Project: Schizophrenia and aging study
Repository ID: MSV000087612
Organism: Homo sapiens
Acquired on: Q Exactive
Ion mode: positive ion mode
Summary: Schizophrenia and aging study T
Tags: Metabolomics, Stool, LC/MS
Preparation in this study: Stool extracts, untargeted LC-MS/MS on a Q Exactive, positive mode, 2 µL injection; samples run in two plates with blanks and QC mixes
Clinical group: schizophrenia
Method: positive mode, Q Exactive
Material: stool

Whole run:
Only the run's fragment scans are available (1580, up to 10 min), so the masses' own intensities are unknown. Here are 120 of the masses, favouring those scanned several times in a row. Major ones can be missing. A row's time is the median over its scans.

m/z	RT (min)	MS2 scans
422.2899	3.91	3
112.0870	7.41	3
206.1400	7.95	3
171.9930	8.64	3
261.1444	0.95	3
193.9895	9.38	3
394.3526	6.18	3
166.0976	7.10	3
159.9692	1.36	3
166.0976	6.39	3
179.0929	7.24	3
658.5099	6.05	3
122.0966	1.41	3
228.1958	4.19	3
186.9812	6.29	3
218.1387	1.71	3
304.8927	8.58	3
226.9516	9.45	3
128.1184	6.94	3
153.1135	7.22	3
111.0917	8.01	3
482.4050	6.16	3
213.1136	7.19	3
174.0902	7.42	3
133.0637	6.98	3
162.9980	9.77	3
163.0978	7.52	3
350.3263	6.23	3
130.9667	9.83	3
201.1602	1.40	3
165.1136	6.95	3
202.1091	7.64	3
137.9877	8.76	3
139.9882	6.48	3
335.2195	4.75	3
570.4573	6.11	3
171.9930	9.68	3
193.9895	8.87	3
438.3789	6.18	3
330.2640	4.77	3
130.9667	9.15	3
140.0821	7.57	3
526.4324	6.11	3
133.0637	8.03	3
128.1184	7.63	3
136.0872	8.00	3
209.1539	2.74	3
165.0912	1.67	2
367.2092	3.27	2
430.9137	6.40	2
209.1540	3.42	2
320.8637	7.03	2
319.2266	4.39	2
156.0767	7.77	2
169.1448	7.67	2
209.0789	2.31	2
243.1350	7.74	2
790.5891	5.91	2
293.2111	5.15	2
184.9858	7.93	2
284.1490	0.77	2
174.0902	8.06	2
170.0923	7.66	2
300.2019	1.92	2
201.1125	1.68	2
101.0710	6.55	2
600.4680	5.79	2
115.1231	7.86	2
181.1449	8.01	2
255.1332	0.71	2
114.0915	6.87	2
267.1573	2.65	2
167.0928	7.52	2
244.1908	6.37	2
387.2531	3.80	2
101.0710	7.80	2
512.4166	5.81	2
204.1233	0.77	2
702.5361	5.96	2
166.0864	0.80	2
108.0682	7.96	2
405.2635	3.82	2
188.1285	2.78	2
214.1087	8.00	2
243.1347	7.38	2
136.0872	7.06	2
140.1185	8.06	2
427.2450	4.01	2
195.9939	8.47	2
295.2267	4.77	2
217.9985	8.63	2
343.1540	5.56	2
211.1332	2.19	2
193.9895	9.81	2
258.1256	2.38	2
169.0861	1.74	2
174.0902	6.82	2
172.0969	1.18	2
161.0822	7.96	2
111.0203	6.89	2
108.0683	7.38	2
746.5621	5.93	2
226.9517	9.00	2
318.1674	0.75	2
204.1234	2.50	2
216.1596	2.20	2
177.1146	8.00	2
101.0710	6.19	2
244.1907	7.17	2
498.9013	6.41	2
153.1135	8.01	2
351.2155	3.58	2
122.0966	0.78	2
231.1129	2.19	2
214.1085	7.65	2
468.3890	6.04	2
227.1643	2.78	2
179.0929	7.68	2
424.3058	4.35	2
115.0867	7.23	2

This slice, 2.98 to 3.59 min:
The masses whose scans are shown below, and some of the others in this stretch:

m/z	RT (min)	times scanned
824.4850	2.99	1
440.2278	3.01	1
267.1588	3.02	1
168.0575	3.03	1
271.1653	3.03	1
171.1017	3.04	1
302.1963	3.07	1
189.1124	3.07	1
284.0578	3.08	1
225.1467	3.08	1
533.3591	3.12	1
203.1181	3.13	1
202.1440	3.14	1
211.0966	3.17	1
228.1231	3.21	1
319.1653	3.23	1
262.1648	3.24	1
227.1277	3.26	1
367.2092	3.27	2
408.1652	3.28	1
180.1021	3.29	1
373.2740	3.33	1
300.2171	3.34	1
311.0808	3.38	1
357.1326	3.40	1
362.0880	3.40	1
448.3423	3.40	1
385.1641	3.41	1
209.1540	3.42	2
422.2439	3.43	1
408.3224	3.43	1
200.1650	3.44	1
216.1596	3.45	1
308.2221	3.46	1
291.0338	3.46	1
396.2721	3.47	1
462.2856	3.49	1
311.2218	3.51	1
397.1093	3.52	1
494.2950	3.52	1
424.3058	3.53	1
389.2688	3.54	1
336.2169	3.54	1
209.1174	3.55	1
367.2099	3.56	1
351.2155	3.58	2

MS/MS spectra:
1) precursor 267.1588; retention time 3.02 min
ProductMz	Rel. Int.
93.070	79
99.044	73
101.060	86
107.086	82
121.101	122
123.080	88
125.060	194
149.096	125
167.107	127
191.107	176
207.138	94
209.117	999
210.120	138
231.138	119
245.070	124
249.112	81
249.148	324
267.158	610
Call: Ion formula C15H23O4+; adduct and structure open. Confidence 1.00.
Fragment ions: 93.070: C7H9+ | 99.044: C5H7O2+ | 101.060: C5H9O2+ | 107.086: C8H11+ | 121.101: C9H13+ | 123.080: C8H11O+ | 125.060: C7H9O2+ | 149.096: C10H13O+ | 167.107: C10H15O2+ | 191.107: C12H15O2+ loss of C3H8O2 | 207.138: C13H19O2+ loss of C2H4O2 | 209.117: C12H17O3+ loss of C3H6O | 231.138: C15H19O2+ loss of 2 H2O | 249.148: C15H21O3+ loss of H2O | 267.158: C15H23O4+ (precursor)

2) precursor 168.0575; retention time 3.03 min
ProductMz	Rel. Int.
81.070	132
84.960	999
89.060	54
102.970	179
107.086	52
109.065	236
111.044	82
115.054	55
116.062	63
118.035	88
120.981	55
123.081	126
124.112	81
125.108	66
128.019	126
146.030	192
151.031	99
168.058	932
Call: Ion formula C9H11ClN+; adduct and structure open. Possibly formed in the source. Much of the strong signal is not assigned to this ion.

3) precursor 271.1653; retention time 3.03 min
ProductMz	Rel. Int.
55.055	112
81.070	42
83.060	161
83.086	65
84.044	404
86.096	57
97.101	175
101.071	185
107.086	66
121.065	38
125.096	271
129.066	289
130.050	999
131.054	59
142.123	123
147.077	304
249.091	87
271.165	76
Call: Likely formula C13H22N2O4 ([M+H]+, ion C13H23N2O4+). Confidence 0.90. Class: Carboxylic acids and derivatives.
Fragment ions: 55.055: C4H7+ | 81.070: C6H9+ | 83.060: C4H7N2+ | 83.086: C6H11+ | 84.044: C4H6NO+ | 86.096: C5H12N+ | 97.101: C7H13+ | 101.071: C4H9N2O+ | 107.086: C8H11+ | 125.096: C8H13O+ | 129.066: C5H9N2O2+ | 130.050: C5H8NO3+ | 142.123: C8H16NO+ | 147.077: C5H11N2O3+ | 271.165: C13H23N2O4+ (precursor)

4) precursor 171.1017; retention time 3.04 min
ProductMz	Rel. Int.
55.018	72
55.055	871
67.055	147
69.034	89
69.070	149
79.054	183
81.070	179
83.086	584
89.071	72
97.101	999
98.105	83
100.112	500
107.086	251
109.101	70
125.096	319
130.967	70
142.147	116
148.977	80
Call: Likely formula C9H14O3 ([M+H]+, ion C9H15O3+). Confidence 0.76.
Fragment ions: 55.018: C3H3O+ | 55.055: C4H7+ | 67.055: C5H7+ | 69.034: C4H5O+ | 69.070: C5H9+ | 79.054: C6H7+ loss of C3H8O3 | 81.070: C6H9+ loss of C3H6O3 | 83.086: C6H11+ loss of C3H4O3 | 97.101: C7H13+ loss of C2H2O3 | 107.086: C8H11+ loss of CH2O2 + H2O | 109.101: C8H13+ loss of CH2O3 | 125.096: C8H13O+ loss of CH2O2

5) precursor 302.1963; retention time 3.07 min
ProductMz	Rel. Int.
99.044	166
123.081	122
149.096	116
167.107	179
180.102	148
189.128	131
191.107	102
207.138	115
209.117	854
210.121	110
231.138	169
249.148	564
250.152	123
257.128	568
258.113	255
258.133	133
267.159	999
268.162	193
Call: Likely formula C15H24O5 ([M+NH4]+, ion C15H28NO5+). Confidence 0.97.
Fragment ions: 99.044: C5H7O2+ | 123.081: C8H11O+ | 149.096: C10H13O+ | 167.107: C10H15O2+ | 189.128: C13H17O+ | 191.107: C12H15O2+ | 207.138: C13H19O2+ | 209.117: C12H17O3+ | 231.138: C15H19O2+ | 249.148: C15H21O3+ loss of 2 H2O + NH3 | 267.159: C15H23O4+ loss of H2O + NH3

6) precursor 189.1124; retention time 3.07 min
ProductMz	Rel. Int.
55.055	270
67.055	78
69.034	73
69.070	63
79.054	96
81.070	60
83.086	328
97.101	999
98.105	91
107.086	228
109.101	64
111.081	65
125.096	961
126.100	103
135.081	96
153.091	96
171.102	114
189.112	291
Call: [M+H]+, C9H16O4, O=C(O)CCCCCCCC(=O)O, Azelaic acid [level 2].
Fragment ions: 55.055: C4H7+ | 67.055: C5H7+ | 69.034: C4H5O+ | 69.070: C5H9+ | 79.054: C6H7+ | 81.070: C6H9+ | 83.086: C6H11+ | 97.101: C7H13+ loss of C2H4O4 | 107.086: C8H11+ | 109.101: C8H13+ loss of CH4O4 | 111.081: C7H11O+ loss of C2H6O3 | 125.096: C8H13O+ loss of CH2O2 + H2O | 135.081: C9H11O+ loss of 3 H2O | 153.091: C9H13O2+ loss of 2 H2O | 171.102: C9H15O3+ loss of H2O | 189.112: C9H17O4+ (precursor)

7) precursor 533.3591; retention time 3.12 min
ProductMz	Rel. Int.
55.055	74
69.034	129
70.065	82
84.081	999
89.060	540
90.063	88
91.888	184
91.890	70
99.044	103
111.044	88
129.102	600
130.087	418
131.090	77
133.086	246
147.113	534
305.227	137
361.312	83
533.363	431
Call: Likely formula C30H48N2O6 ([M+H]+, ion C30H49N2O6+). Confidence 0.79.
Candidates for C30H48N2O6 [M+H]+, with the chance of each: CC(CCC(=O)NC(CCCCN)C(=O)O)C1CCC2C3C(=O)CC4CC(O)CCC4(C)C3CC(=O)C12C (in silico): 0.13 | none of these: 0.87
Fragment ions: 55.055: C4H7+ | 69.034: C4H5O+ | 70.065: C4H8N+ | 84.081: C5H10N+ | 99.044: C5H7O2+ | 111.044: C6H7O2+ | 129.102: C6H13N2O+ | 130.087: C6H12NO2+ | 147.113: C6H15N2O2+ | 361.312: C24H41O2+ | 533.363: C30H49N2O6+ (precursor)

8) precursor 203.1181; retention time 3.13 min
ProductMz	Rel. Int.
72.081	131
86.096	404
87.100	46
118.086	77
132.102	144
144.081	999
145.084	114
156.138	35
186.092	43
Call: Likely formula C12H14N2O ([M+H]+, ion C12H15N2O+). Confidence 0.85.
Candidates for C12H14N2O [M+H]+, with the chance of each: N-Acetyltryptamine, CC(=O)NCCc1c[nH]c2ccccc12: 0.24 | none of these: 0.76
Fragment ions: 72.081: C4H10N+ | 144.081: C10H10N+ loss of C2H5NO | 186.092: C12H12NO+ loss of NH3

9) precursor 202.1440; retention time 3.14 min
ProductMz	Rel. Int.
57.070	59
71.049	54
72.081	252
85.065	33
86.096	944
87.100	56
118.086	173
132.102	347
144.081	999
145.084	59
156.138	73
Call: Likely formula C10H19NO3 ([M+H]+, ion C10H20NO3+). Confidence 0.96.
Fragment ions: 57.070: C4H9+ | 71.049: C4H7O+ | 72.081: C4H10N+ | 86.096: C5H12N+ | 118.086: C5H12NO2+ loss of C5H8O | 132.102: C6H14NO2+ loss of C4H6O | 156.138: C9H18NO+ loss of CH2O2

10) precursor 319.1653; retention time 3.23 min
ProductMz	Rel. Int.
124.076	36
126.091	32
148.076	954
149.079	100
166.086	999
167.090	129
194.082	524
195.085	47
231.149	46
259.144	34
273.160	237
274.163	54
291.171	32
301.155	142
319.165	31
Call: Likely formula C17H22N2O4 ([M+H]+, ion C17H23N2O4+). Confidence 0.96.
Fragment ions: 148.076: C9H10NO+ | 166.086: C9H12NO2+ | 194.082: C10H12NO3+ | 231.149: C14H19N2O+ loss of C3H4O3 | 273.160: C16H21N2O2+ loss of CH2O2 | 301.155: C17H21N2O3+ loss of H2O | 319.165: C17H23N2O4+ (precursor)

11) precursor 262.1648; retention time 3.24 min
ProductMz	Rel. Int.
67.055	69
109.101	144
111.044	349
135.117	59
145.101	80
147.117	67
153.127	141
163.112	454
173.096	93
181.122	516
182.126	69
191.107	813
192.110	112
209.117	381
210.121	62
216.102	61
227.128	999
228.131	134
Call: Likely formula C12H20O5 ([M+NH4]+, ion C12H24NO5+). Confidence 0.99.
Fragment ions: 67.055: C5H7+ | 109.101: C8H13+ | 111.044: C6H7O2+ | 135.117: C10H15+ | 145.101: C11H13+ | 147.117: C11H15+ | 153.127: C10H17O+ | 163.112: C11H15O+ | 173.096: C12H13O+ | 181.122: C11H17O2+ | 191.107: C12H15O2+ | 209.117: C12H17O3+ loss of 2 H2O + NH3 | 227.128: C12H19O4+ loss of H2O + NH3

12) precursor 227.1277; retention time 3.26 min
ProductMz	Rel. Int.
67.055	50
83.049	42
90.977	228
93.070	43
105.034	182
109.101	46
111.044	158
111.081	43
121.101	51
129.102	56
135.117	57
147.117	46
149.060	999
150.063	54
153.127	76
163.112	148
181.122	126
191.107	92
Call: Ion formula C12H19O4+; adduct and structure open. Possibly formed in the source. Confidence 1.00.
Fragment ions: 67.055: C5H7+ | 83.049: C5H7O+ | 93.070: C7H9+ | 105.034: C7H5O+ | 109.101: C8H13+ | 111.044: C6H7O2+ | 111.081: C7H11O+ | 121.101: C9H13+ | 135.117: C10H15+ loss of C2H4O4 | 147.117: C11H15+ loss of CH4O4 | 149.060: C9H9O2+ | 153.127: C10H17O+ loss of C2H2O3 | 163.112: C11H15O+ loss of CH2O2 + H2O | 181.122: C11H17O2+ loss of CH2O2 | 191.107: C12H15O2+ loss of 2 H2O

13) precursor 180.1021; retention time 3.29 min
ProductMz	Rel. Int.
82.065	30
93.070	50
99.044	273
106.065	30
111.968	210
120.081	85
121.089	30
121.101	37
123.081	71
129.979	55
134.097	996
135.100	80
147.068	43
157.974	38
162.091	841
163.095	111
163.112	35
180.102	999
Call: Likely formula C10H13NO2 ([M+H]+, ion C10H14NO2+). Confidence 0.84.
Fragment ions: 93.070: C7H9+ loss of C3H5NO2 | 99.044: C5H7O2+ loss of C5H7N | 120.081: C8H10N+ loss of C2H4O2 | 123.081: C8H11O+ loss of C2H3NO | 134.097: C9H12N+ loss of CH2O2 | 162.091: C10H12NO+ loss of H2O | 180.102: C10H14NO2+ (precursor)

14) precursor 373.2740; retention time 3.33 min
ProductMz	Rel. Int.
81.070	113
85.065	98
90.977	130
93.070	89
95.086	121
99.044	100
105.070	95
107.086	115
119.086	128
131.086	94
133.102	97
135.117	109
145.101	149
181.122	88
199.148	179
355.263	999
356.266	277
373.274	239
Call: Ion formula C24H37O3+; adduct and structure open. Confidence 0.98. Class: Steroids and steroid derivatives.
Fragment ions: 81.070: C6H9+ | 85.065: C5H9O+ | 93.070: C7H9+ | 95.086: C7H11+ | 99.044: C5H7O2+ | 105.070: C8H9+ | 107.086: C8H11+ | 119.086: C9H11+ | 131.086: C10H11+ | 133.102: C10H13+ | 135.117: C10H15+ | 145.101: C11H13+ | 181.122: C11H17O2+ | 199.148: C15H19+ | 355.263: C24H35O2+ loss of H2O | 373.274: C24H37O3+ (precursor)

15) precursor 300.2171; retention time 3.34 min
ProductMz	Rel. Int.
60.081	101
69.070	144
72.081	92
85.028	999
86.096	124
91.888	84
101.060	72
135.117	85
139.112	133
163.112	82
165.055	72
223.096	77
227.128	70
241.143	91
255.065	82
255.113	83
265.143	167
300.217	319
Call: acylcarnitine; CAR 9:1; C16H29NO4; [M+H]+.
Fragment ions: 60.081: C3H10N+ | 69.070: C5H9+ | 72.081: C4H10N+ | 85.028: C4H5O2+ | 86.096: C5H12N+ | 101.060: C5H9O2+ | 135.117: C10H15+ | 139.112: C9H15O+ | 163.112: C11H15O+ | 165.055: C9H9O3+ | 227.128: C12H19O4+ loss of C4H11N | 241.143: C13H21O4+ loss of C3H9N | 300.217: C16H30NO4+ (precursor)

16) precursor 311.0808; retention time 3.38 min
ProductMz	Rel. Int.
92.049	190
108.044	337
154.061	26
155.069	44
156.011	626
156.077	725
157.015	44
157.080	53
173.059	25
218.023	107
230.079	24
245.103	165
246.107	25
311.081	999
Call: [M+H]+, C12H14N4O4S, c1(OC)nc(NS(=O)(=O)c2ccc(N)cc2)cc(OC)n1, Sulfadimethoxine [level 2] The isomer Sulfadoxine (COc1ncnc(NS(=O)(=O)c2ccc(N)cc2)c1OC) fits about as well.
Fragment ions: 92.049: C6H6N+ | 108.044: C6H6NO+ | 154.061: C6H8N3O2+ | 156.011: C6H6NO2S+ | 156.077: C6H10N3O2+ | 218.023: C6H8N3O4S+ loss of C6H7N | 245.103: C12H13N4O2+ loss of H2O2S | 311.081: C12H15N4O4S+ (precursor)

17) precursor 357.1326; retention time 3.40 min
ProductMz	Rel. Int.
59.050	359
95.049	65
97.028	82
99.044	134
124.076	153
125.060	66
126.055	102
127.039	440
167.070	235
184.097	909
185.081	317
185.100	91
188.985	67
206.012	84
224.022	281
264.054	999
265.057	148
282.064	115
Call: topiramate, C12H21NO8S, [M+NH4]+, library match (level 2). SMILES O1C(C)(C)OC2C3OC(C)(C)OC3COC12COS(N)(=O)=O Stereochemistry is not determined.
Fragment ions: 59.050: C3H7O+ | 95.049: C6H7O+ | 97.028: C5H5O2+ | 99.044: C5H7O2+ | 124.076: C7H10NO+ | 125.060: C7H9O2+ | 126.055: C6H8NO2+ | 127.039: C6H7O3+ | 167.070: C9H11O3+ | 184.097: C9H14NO3+ | 185.081: C9H13O4+ | 188.985: C6H5O5S+ | 224.022: C6H10NO6S+ | 264.054: C9H14NO6S+ | 282.064: C9H16NO7S+ loss of C3H9NO

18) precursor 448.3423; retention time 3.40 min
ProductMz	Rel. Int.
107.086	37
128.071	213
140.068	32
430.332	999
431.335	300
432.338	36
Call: Ion formula C27H46NO4+; adduct and structure open. Confidence 1.00. Class: Steroids and steroid derivatives.
Fragment ions: 128.071: C6H10NO2+ | 430.332: C27H44NO3+ loss of H2O

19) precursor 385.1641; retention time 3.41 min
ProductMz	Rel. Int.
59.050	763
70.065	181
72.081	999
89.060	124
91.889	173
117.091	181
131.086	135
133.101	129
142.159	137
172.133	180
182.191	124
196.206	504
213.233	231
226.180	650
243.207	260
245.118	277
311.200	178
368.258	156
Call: Fragments with one fitting formula: 172.133 C9H18NO2+, 142.159 C9H20N+, 133.101 C10H13+, 131.086 C10H11+, 117.091 C6H13O2+, 89.060 C4H9O2+, 72.081 C4H10N+, 70.065 C4H8N+, 59.050 C3H7O+. Possible markers: 70.065 (proline immonium). Formula: undetermined. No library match.

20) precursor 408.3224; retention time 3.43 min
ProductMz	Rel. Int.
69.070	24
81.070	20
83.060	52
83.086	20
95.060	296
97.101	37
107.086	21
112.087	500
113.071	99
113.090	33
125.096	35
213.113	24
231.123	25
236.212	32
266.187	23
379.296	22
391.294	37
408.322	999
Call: Likely formula C23H41N3O3 ([M+H]+, ion C23H42N3O3+). Confidence 0.79.
Candidates for C23H41N3O3 [M+H]+, with the chance of each: O=C(O)CCCCCCCCCCCCCCCCC(=O)NCCc1cnc[nH]1 (in silico): 0.11 | CCCCCCCCCCCCCCCCC(=O)NC(Cc1ncc[nH]1)C(=O)O: 0.09 | 2-(heptadecanoylamino)-3-(1H-imidazol-5-yl)propanoic acid, CCCCCCCCCCCCCCCCC(=O)NC(Cc1cnc[nH]1)C(=O)O (in silico): 0.03 | none of these: 0.77
Fragment ions: 69.070: C5H9+ | 81.070: C6H9+ | 83.060: C4H7N2+ | 83.086: C6H11+ | 95.060: C5H7N2+ | 97.101: C7H13+ | 107.086: C8H11+ | 112.087: C5H10N3+ | 113.071: C5H9N2O+ | 125.096: C8H13O+ | 236.212: C14H26N3+ | 266.187: C14H24N3O2+ | 379.296: C22H39N2O3+ loss of CH3N | 408.322: C23H42N3O3+ (precursor)

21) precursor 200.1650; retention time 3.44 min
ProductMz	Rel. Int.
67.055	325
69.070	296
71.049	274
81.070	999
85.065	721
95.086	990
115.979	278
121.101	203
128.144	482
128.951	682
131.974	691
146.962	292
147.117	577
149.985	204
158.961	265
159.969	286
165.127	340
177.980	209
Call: Ion formula C11H22NO2+; adduct and structure open. Confidence 0.96.
Fragment ions: 67.055: C5H7+ | 69.070: C5H9+ | 71.049: C4H7O+ | 81.070: C6H9+ | 85.065: C5H9O+ | 95.086: C7H11+ | 121.101: C9H13+ | 147.117: C11H15+ loss of 2 H2O + NH3 | 165.127: C11H17O+ loss of H2O + NH3

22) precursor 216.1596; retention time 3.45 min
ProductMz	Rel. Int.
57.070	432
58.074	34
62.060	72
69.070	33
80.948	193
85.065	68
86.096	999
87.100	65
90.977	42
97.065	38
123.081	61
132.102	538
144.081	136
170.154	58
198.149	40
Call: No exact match. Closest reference: Leu-C7:0, CCCCCCC(=O)NC(CC(C)C)C(=O)O ([M+H]+ 244.1907), shifted by -28.0313 (-C2H4). That gives C11H21NO3 ([M+H]+). Treat the relationship as a lead only.
Fragment ions: 57.070: C4H9+ | 69.070: C5H9+ | 85.065: C5H9O+ | 86.096: C5H12N+ | 132.102: C6H14NO2+ loss of C5H8O | 170.154: C10H20NO+ loss of CH2O2 | 198.149: C11H20NO2+ loss of H2O

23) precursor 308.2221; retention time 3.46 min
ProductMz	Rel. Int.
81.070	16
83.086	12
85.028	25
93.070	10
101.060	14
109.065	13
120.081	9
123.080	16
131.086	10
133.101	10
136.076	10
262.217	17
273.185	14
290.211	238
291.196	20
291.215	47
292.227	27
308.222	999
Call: Ion formula C18H30NO3+; adduct and structure open. Confidence 0.99.
Fragment ions: 81.070: C6H9+ | 83.086: C6H11+ | 85.028: C4H5O2+ | 93.070: C7H9+ | 101.060: C5H9O2+ | 109.065: C7H9O+ | 123.080: C8H11O+ | 131.086: C10H11+ | 133.101: C10H13+ | 136.076: C8H10NO+ | 262.217: C17H28NO+ loss of CH2O2 | 273.185: C18H25O2+ loss of H2O + NH3 | 290.211: C18H28NO2+ loss of H2O | 291.196: C18H27O3+ loss of NH3 | 308.222: C18H30NO3+ (precursor)

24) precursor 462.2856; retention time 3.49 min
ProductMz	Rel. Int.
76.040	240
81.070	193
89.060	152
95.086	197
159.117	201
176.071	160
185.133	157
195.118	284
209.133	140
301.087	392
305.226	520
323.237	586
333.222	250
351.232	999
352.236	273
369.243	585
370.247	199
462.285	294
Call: Likely formula C26H39NO6 ([M+H]+, ion C26H40NO6+). Confidence 0.88.
Candidates for C26H39NO6 [M+H]+, with the chance of each: CC(CCC(=O)NCC(=O)O)C1CCC2C3C(=O)CC4CC(O)CCC4(C)C3CC(=O)C12C (in silico): 0.19 | none of these: 0.81
Fragment ions: 76.040: C2H6NO2+ | 81.070: C6H9+ | 95.086: C7H11+ | 159.117: C12H15+ | 176.071: C10H10NO2+ | 185.133: C14H17+ | 195.118: C15H15+ | 209.133: C16H17+ | 305.226: C23H29+ | 323.237: C23H31O+ | 333.222: C24H29O+ | 351.232: C24H31O2+ | 369.243: C24H33O3+ loss of C2H7NO3 | 462.285: C26H40NO6+ (precursor)

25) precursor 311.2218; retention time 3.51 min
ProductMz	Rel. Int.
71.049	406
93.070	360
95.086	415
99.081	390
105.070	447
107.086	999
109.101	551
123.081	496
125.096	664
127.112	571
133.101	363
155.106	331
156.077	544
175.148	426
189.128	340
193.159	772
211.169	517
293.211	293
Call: Ion formula C18H31O4+; adduct and structure open. Confidence 1.00.
Fragment ions: 71.049: C4H7O+ | 93.070: C7H9+ | 95.086: C7H11+ | 99.081: C6H11O+ | 105.070: C8H9+ | 107.086: C8H11+ | 109.101: C8H13+ | 123.081: C8H11O+ | 125.096: C8H13O+ | 127.112: C8H15O+ | 133.101: C10H13+ | 155.106: C9H15O2+ | 175.148: C13H19+ | 193.159: C13H21O+ | 211.169: C13H23O2+ | 293.211: C18H29O3+ loss of H2O

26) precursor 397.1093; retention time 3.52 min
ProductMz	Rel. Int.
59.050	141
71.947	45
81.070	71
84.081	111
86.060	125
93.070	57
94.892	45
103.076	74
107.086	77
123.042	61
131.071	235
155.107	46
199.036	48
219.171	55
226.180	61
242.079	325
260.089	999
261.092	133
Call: Fragments with one fitting formula: 131.071 C6H11O3+, 107.086 C8H11+, 103.076 C5H11O2+, 93.070 C7H9+, 86.060 C4H8NO+, 84.081 C5H10N+, 81.070 C6H9+, 59.050 C3H7O+. Formula: undetermined. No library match.

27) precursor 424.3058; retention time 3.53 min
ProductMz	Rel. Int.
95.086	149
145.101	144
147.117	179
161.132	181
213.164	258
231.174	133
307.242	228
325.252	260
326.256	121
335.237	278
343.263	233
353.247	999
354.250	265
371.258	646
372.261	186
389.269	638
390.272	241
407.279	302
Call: Likely 3-alpha-7-beta-12-keto, CC(CCC(=O)O)C1CCC2C3C(O)CC4CC(O)CCC4(C)C3CC(=O)C12C (C24H38O5, [M+NH4]+). Confidence 0.78.
Candidates for C24H38O5 [M+NH4]+, with the chance of each: 3-alpha-7-beta-12-keto, CC(CCC(=O)O)C1CCC2C3C(O)CC4CC(O)CCC4(C)C3CC(=O)C12C: 0.78 | none of these: 0.22
Fragment ions: 95.086: C7H11+ | 145.101: C11H13+ | 147.117: C11H15+ | 161.132: C12H17+ | 213.164: C16H21+ | 231.174: C16H23O+ | 307.242: C23H31+ | 325.252: C23H33O+ | 335.237: C24H31O+ | 343.263: C23H35O2+ | 353.247: C24H33O2+ | 371.258: C24H35O3+ loss of 2 H2O + NH3 | 389.269: C24H37O4+ loss of H2O + NH3 | 407.279: C24H39O5+ loss of NH3

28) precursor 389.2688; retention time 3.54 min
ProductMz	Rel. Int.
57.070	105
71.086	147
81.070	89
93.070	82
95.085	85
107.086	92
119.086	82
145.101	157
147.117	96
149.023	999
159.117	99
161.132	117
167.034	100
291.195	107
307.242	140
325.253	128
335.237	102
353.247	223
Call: Appears at about the same time as scan 27, and the two masses fit one molecule, C24H38O5, as [M+NH4]+ there and [M+H-H2O]+ here. So this ion is probably C24H37O4+.
Fragment ions: 57.070: C4H9+ | 71.086: C5H11+ | 81.070: C6H9+ | 93.070: C7H9+ | 95.085: C7H11+ | 107.086: C8H11+ | 119.086: C9H11+ | 145.101: C11H13+ | 147.117: C11H15+ | 149.023: C8H5O3+ | 159.117: C12H15+ | 161.132: C12H17+ | 167.034: C8H7O4+ | 291.195: C18H27O3+ loss of C6H10O | 307.242: C23H31+ | 325.253: C23H33O+ loss of CH2O2 + H2O | 335.237: C24H31O+ loss of 3 H2O | 353.247: C24H33O2+ loss of 2 H2O

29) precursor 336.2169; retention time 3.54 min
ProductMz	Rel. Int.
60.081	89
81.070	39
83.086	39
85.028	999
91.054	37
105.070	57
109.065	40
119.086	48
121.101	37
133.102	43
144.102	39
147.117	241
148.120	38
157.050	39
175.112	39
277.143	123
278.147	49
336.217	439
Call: Ion formula C19H30NO4+; adduct and structure open. Confidence 1.00. Class: Fatty Acyls.
Fragment ions: 60.081: C3H10N+ | 85.028: C4H5O2+ | 105.070: C8H9+ | 119.086: C9H11+ | 133.102: C10H13+ | 147.117: C11H15+ | 277.143: C16H21O4+ loss of C3H9N | 336.217: C19H30NO4+ (precursor)

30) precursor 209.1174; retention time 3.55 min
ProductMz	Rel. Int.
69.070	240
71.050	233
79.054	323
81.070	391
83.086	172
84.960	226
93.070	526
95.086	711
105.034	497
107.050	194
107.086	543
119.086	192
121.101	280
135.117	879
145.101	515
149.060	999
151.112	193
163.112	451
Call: Likely formula C12H16O3 ([M+H]+, ion C12H17O3+). Confidence 0.97.
Fragment ions: 69.070: C5H9+ | 71.050: C4H7O+ | 79.054: C6H7+ | 81.070: C6H9+ | 83.086: C6H11+ | 93.070: C7H9+ | 95.086: C7H11+ | 105.034: C7H5O+ | 107.050: C7H7O+ | 107.086: C8H11+ | 119.086: C9H11+ loss of C3H6O3 | 121.101: C9H13+ loss of C3H4O3 | 135.117: C10H15+ loss of C2H2O3 | 145.101: C11H13+ loss of CH2O2 + H2O | 149.060: C9H9O2+ loss of C3H8O | 151.112: C10H15O+ loss of C2H2O2 | 163.112: C11H15O+ loss of CH2O2

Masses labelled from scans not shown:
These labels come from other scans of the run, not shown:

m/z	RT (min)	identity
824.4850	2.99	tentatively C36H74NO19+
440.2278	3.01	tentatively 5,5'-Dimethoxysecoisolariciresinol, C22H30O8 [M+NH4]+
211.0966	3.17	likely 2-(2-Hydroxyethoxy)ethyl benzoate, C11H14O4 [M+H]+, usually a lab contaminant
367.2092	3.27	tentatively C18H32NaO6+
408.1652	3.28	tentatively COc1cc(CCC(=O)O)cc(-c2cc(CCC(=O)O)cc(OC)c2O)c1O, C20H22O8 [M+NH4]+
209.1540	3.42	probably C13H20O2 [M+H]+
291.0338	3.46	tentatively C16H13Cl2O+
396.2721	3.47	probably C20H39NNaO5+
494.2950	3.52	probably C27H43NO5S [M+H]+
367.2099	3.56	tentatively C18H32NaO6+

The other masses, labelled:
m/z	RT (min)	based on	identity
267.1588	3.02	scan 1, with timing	probably [M+H-H2O]+ of the molecule that gives 302.1963 (C15H24O5)
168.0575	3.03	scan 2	probably C9H11ClN+ (the spectrum may be mixed)
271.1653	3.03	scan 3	probably C13H22N2O4 [M+H]+
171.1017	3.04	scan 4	probably C9H14O3 [M+H]+
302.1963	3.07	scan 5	probably C15H24O5 [M+NH4]+
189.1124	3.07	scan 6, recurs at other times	putatively Azelaic acid, C9H16O4 [M+H]+ (perhaps background, or a peak's tail)
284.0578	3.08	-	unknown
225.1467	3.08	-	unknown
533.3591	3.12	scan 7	probably C30H48N2O6 [M+H]+
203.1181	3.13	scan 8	probably C12H14N2O [M+H]+
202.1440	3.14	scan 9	probably C10H19NO3 [M+H]+
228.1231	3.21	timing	probably [M+NH4]+ of the molecule that gives 211.0966 (likely 2-(2-Hydroxyethoxy)ethyl benzoate), usually a lab contaminant
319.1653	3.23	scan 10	probably C17H22N2O4 [M+H]+
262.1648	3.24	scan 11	probably C12H20O5 [M+NH4]+
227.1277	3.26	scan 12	C12H19O4+
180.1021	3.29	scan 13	probably C10H13NO2 [M+H]+
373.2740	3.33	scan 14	C24H37O3+
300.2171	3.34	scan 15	CAR 9:1, C16H29NO4 [M+H]+
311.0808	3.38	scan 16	putatively Sulfadimethoxine or an isomer, C12H14N4O4S [M+H]+, often an added standard
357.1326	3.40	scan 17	putatively topiramate or an isomer, C12H21NO8S [M+NH4]+
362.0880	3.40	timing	probably [M+Na]+ of the molecule that gives 357.1326 (putatively topiramate or an isomer)
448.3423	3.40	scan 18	C27H46NO4+
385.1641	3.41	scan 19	unknown
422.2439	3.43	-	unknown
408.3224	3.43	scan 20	probably C23H41N3O3 [M+H]+
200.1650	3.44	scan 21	C11H22NO2+
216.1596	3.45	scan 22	probably C11H21NO3 [M+H]+
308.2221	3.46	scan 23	C18H30NO3+
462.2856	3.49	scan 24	probably C26H39NO6 [M+H]+
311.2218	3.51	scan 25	C18H31O4+
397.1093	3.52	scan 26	unknown
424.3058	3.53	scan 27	likely 3-alpha-7-beta-12-keto, C24H38O5 [M+NH4]+
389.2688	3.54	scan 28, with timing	probably [M+H-H2O]+ of the molecule that gives 424.3058 (likely 3-alpha-7-beta-12-keto)
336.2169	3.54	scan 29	C19H30NO4+
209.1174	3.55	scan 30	probably C12H16O3 [M+H]+
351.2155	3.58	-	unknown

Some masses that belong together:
- At 3.07 min, 2 masses probably come from one molecule, C15H24O5: 302.1963 [M+NH4]+ and 267.1588 [M+H-H2O]+.
- At 3.17 min, 2 masses probably come from one molecule, likely 2-(2-Hydroxyethoxy)ethyl benzoate (C11H14O4), usually a lab contaminant: 211.0966 [M+H]+ and 228.1231 [M+NH4]+.
- At 3.40 min, 2 masses probably come from one molecule, putatively topiramate or an isomer (C12H21NO8S): 357.1326 [M+NH4]+ and 362.0880 [M+Na]+.
- At 3.53 min, 2 masses probably come from one molecule, likely 3-alpha-7-beta-12-keto (C24H38O5): 424.3058 [M+NH4]+ and 389.2688 [M+H-H2O]+.